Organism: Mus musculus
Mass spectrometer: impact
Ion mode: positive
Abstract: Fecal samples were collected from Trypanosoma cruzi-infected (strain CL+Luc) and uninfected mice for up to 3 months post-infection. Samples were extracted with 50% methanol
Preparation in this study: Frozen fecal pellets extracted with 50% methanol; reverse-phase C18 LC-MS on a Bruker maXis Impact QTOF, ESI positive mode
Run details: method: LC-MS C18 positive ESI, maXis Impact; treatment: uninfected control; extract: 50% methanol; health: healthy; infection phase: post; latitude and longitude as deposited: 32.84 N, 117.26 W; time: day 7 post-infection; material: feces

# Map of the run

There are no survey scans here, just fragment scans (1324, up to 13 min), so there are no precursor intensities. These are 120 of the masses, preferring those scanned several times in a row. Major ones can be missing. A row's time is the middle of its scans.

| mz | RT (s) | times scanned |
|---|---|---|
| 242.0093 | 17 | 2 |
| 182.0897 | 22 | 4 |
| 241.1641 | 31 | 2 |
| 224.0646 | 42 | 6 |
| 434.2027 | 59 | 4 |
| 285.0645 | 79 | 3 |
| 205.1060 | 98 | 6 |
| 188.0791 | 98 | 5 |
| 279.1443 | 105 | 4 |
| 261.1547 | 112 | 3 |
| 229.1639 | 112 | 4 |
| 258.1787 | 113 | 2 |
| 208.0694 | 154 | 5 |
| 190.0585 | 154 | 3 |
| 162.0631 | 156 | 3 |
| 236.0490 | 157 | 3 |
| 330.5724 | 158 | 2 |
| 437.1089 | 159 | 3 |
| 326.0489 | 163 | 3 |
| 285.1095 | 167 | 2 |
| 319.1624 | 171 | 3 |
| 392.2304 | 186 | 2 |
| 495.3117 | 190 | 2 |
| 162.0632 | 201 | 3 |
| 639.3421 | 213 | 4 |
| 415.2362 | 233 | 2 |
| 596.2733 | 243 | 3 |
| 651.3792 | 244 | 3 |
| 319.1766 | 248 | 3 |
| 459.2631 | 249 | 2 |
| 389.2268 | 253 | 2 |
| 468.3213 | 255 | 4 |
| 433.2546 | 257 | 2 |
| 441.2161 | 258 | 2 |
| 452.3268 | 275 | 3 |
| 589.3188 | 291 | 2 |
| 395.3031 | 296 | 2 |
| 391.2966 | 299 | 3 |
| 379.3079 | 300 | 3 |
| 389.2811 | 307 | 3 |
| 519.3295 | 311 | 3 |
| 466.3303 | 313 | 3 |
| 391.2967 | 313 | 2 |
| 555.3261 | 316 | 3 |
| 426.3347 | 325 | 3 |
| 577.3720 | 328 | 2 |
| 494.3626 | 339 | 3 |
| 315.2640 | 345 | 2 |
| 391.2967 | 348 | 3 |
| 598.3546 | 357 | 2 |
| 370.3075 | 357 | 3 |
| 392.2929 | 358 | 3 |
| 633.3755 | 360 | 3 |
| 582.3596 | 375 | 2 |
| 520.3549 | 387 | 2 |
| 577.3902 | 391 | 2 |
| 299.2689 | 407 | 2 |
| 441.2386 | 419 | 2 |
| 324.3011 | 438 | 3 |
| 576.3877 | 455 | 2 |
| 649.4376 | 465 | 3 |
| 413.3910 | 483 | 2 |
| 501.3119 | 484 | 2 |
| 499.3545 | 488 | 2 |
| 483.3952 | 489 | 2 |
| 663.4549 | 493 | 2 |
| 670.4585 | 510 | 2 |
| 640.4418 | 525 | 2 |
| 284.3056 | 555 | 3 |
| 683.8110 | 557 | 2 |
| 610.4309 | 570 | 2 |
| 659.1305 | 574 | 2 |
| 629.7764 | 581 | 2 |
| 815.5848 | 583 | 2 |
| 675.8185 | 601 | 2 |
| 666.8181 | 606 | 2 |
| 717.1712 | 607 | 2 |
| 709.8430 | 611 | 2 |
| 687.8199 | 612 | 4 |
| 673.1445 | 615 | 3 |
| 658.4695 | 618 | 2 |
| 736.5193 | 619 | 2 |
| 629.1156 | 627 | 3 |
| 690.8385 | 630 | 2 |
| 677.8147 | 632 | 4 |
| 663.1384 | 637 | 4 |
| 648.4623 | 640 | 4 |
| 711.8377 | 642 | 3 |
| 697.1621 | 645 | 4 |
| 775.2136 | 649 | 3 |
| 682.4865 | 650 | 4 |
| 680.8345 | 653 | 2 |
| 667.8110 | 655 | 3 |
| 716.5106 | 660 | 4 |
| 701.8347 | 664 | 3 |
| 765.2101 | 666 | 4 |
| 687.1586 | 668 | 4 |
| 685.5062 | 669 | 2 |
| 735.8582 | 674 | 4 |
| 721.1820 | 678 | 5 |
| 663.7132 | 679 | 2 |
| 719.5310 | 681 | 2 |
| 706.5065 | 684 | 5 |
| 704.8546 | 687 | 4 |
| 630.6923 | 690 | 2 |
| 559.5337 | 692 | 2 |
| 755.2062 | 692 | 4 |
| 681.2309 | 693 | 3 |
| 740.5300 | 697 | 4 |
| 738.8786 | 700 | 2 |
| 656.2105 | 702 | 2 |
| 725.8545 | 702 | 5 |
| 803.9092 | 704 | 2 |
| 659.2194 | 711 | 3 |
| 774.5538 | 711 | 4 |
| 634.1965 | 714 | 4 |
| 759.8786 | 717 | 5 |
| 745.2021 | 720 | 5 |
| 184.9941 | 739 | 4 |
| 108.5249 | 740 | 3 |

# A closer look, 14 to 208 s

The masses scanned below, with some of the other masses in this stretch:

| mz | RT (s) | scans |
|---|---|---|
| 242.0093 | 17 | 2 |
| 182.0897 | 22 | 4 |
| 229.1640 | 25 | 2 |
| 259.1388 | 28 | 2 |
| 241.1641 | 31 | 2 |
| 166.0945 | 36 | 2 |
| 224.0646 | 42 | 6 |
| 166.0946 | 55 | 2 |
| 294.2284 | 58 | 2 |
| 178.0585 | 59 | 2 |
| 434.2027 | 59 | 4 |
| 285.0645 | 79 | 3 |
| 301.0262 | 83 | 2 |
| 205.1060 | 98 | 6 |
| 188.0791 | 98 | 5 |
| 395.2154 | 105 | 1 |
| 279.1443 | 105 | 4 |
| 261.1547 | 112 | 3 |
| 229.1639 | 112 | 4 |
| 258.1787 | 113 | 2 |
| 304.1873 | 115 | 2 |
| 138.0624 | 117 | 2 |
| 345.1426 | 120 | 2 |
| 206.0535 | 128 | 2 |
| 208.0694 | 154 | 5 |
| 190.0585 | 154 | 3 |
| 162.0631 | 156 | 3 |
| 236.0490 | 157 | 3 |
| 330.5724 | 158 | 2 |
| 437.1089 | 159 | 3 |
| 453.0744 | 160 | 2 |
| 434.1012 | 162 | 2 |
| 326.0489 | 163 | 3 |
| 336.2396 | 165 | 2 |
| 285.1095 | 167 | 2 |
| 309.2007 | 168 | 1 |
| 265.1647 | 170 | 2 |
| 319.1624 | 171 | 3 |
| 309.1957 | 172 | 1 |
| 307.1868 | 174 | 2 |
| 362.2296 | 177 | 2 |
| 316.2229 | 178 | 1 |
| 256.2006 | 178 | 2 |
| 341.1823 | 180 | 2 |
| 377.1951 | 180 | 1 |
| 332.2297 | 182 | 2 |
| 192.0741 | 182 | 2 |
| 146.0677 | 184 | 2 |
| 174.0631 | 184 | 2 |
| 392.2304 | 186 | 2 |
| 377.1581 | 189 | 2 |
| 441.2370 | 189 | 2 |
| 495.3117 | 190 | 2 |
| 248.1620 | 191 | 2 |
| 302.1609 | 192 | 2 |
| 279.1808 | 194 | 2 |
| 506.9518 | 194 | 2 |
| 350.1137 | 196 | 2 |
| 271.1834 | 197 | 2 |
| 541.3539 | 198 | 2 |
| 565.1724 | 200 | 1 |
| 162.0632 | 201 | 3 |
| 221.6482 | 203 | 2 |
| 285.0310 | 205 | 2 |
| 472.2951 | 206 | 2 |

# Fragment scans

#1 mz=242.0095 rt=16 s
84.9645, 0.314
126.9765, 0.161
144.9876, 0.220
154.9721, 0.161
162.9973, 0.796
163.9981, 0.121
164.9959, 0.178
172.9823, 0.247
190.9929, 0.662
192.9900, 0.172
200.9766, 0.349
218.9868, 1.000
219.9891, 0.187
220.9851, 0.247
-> Likely inorganic or metal-containing ion. (p = 0.80)

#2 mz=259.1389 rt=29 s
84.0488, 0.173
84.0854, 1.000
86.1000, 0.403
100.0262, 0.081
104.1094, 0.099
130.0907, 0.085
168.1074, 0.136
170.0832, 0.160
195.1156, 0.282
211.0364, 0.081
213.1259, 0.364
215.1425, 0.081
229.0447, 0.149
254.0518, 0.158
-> Tentative composition C10H19N4O4+. This spectrum alone may not be enough to confirm it. Much of the strong signal is not assigned to this ion.

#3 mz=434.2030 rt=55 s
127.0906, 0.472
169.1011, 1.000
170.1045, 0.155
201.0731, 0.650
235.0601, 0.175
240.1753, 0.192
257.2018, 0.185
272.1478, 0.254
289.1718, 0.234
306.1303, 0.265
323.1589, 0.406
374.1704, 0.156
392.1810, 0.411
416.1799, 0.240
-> Neutral losses: C6H10O5 to 272.1478.

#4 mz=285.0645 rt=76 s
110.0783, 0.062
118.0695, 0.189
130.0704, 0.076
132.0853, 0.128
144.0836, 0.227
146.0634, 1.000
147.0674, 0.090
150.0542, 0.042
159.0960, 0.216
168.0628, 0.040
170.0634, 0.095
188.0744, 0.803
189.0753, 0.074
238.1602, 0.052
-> Tentative composition C11H14N2O5P+. Much of the strong signal is not assigned to this ion.

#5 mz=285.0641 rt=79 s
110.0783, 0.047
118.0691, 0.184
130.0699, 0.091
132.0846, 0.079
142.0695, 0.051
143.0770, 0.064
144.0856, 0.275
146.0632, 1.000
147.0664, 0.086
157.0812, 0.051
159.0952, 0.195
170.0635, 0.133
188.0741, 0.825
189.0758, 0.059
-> Tentative composition C11H14N2O5P+. Much of the strong signal is not assigned to this ion.

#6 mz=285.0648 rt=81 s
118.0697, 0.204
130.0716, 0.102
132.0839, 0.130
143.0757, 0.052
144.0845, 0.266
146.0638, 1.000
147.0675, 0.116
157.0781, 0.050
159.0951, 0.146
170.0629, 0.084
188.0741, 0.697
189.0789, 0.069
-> Tentative composition C11H14N2O5P+. Much of the strong signal is not assigned to this ion.

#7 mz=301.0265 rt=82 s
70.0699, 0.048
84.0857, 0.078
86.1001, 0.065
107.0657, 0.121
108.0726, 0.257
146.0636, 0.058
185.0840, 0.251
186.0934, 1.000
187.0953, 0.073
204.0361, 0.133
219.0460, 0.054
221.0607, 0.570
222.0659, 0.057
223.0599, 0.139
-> Neutral losses: HPO3 to 221.0607. Candidate ion formulas, none certain: C12H14ClN2OS2+, score 0.13.

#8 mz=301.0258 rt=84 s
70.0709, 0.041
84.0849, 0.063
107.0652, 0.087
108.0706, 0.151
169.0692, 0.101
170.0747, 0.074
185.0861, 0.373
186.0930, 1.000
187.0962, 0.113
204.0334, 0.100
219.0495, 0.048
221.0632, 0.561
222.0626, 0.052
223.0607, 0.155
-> Candidate ion formulas, none certain: C12H14ClN2OS2+, score 0.22.

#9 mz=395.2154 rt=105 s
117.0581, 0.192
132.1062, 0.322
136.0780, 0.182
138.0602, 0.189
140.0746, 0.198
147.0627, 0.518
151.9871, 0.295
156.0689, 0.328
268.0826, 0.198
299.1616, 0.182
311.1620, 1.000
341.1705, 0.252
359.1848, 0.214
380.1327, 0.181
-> Probably not a sample metabolite as such: calcium adduct ion, CaC15H37N3O4S+. (p = 0.63)

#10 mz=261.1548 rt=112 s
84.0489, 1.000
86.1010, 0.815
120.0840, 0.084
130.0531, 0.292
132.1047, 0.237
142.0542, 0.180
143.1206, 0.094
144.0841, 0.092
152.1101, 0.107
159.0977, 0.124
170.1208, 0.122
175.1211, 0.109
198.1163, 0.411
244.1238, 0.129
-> Tentative composition C10H21N4O4+. This spectrum alone may not be enough to confirm it. Much of the strong signal is not assigned to this ion.

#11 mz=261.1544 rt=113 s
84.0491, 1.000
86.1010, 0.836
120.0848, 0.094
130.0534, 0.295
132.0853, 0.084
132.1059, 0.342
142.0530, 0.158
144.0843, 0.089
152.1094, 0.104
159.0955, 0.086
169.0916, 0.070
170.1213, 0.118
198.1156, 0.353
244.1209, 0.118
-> Tentative composition C10H21N4O4+. This spectrum alone may not be enough to confirm it. Much of the strong signal is not assigned to this ion.

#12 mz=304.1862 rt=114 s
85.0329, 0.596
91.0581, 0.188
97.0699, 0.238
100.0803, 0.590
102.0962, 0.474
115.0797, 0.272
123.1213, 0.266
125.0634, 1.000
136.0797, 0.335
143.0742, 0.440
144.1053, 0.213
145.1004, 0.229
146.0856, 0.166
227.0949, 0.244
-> Unknown.

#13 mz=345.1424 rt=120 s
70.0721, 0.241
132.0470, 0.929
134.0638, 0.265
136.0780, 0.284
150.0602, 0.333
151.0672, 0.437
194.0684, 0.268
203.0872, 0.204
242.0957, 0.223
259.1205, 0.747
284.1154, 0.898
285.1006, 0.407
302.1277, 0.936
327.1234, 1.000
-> Likely metal adduct ion. (p = 0.53)

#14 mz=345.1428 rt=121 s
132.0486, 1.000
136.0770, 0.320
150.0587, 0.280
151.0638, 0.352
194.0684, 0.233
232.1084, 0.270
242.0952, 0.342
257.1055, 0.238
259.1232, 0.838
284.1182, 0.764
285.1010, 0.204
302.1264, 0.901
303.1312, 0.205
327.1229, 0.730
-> Likely metal adduct ion. (p = 0.53)

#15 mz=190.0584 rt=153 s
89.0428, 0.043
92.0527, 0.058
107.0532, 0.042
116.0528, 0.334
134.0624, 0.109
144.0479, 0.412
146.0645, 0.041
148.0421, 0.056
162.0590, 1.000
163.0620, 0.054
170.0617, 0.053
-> Probably not a sample metabolite as such: aluminium adduct ion, AlC10H11O2+. (p = 0.58)

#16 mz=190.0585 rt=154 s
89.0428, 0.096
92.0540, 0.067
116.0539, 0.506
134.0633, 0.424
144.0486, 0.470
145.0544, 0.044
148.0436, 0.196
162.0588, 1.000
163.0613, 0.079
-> Probably not a sample metabolite as such: aluminium adduct ion, AlC10H11O2+. (p = 0.58)

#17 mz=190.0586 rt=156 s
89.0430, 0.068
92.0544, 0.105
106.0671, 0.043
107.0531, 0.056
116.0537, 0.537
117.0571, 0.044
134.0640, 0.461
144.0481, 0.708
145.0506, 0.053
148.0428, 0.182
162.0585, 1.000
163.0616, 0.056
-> Probably not a sample metabolite as such: aluminium adduct ion, AlC10H11O2+. (p = 0.58)

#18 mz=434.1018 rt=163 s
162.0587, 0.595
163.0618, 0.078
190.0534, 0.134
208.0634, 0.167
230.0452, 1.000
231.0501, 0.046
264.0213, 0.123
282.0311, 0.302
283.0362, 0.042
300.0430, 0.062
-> Candidate ion formulas, none certain: C19H20N3O7S+, score 0.09.

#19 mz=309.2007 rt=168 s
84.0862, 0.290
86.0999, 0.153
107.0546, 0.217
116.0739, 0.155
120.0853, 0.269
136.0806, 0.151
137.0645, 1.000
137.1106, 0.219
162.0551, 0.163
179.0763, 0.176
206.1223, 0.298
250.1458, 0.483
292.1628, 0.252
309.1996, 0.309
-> Not annotated.

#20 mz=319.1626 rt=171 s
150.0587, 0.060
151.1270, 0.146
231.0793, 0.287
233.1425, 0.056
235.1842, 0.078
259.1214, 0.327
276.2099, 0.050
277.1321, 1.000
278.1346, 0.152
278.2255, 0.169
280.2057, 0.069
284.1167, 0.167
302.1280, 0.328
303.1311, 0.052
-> Likely metal adduct ion. (p = 0.55)

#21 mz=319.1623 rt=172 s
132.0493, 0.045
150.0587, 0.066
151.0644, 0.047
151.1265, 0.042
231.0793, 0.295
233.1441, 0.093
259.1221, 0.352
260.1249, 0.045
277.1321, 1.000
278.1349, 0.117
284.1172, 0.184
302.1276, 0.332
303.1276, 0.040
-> Likely metal adduct ion. (p = 0.55)

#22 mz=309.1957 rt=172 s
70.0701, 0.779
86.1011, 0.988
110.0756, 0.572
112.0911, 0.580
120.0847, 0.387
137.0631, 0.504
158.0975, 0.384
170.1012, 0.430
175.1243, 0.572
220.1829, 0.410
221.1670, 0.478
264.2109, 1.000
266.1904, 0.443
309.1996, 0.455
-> Tentative composition C15H25N4O3+. A better scan would help confirm this. Much of the strong signal is not assigned to this ion.

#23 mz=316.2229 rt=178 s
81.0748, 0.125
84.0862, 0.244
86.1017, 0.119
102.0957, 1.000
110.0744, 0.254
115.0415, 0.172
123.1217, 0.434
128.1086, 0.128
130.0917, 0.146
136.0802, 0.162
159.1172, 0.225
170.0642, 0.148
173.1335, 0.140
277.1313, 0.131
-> Tentative composition C15H30N3O4+. A better scan would help confirm this. Much of the strong signal is not assigned to this ion.

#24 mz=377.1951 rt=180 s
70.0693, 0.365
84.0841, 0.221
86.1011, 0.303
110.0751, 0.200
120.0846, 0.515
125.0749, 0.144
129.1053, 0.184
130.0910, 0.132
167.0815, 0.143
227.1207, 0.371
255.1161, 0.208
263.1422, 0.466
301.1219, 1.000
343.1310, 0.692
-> The ion is C16H29N2O8+. A better scan would help confirm this. Much of the strong signal is not assigned to this ion.

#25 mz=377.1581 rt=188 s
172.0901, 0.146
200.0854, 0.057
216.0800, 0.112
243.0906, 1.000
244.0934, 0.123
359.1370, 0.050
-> Candidate ion formulas, none certain: C15H25N2O9+, score 0.15.

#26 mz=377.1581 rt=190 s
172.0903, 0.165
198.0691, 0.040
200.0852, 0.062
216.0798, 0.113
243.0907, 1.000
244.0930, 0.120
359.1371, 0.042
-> Candidate ion formulas, none certain: C15H25N2O9+, score 0.14.

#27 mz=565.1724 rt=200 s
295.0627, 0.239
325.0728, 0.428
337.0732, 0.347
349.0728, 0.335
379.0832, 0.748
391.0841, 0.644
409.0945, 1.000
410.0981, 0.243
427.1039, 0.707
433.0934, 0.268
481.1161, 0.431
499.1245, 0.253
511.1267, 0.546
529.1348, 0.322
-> Candidate ion formulas, none certain: C30H29O11+, score 0.31.

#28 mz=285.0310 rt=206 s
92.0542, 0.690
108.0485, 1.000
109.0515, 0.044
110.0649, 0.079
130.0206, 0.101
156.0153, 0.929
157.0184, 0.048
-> Candidate ion formulas, none certain: C7H14N2O6PS+, score 0.08.

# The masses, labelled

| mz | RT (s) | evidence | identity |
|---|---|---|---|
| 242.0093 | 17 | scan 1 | probably an inorganic or metal-containing ion |
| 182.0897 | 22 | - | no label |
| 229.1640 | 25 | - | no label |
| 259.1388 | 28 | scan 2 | tentatively C10H19N4O4+ (the spectrum may be mixed) |
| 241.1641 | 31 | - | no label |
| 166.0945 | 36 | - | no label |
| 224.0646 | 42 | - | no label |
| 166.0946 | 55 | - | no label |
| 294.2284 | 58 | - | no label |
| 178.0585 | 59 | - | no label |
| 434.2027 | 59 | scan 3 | no label |
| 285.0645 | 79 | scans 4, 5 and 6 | tentatively C11H14N2O5P+ (the spectrum may be mixed) |
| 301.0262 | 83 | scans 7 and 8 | no label |
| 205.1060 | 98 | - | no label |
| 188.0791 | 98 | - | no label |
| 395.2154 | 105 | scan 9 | probably a calcium adduct ion |
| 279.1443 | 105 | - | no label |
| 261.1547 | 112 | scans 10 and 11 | tentatively C10H21N4O4+ (the spectrum may be mixed) |
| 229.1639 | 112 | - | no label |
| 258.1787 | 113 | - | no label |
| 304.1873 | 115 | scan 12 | no label |
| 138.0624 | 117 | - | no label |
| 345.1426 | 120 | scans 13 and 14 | probably a metal adduct ion |
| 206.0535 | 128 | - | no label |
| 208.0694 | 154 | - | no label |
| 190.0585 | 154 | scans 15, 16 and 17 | probably an aluminium adduct ion |
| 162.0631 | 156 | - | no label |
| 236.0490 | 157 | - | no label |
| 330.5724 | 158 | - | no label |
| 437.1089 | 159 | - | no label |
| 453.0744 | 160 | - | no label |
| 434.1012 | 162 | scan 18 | no label |
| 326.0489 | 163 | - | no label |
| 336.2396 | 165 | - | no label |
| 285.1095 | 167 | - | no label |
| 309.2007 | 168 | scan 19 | no label |
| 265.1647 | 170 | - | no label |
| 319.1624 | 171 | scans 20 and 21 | probably a metal adduct ion |
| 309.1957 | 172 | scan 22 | tentatively C15H25N4O3+ (the spectrum may be mixed) |
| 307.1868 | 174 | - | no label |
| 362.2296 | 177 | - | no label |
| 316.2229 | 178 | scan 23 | tentatively C15H30N3O4+ (the spectrum may be mixed) |
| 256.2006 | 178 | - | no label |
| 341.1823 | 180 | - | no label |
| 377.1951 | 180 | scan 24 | probably C16H29N2O8+ (the spectrum may be mixed) |
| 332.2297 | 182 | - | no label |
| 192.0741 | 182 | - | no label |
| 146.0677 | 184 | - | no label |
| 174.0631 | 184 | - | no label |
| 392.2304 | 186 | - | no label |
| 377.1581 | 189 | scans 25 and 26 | no label |
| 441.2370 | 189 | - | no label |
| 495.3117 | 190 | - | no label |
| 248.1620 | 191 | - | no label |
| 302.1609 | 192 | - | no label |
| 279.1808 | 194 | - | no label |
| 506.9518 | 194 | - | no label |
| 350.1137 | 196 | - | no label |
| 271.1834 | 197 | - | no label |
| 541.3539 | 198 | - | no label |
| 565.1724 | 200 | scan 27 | no label |
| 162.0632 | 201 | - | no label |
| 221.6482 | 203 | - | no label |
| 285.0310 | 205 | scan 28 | no label |
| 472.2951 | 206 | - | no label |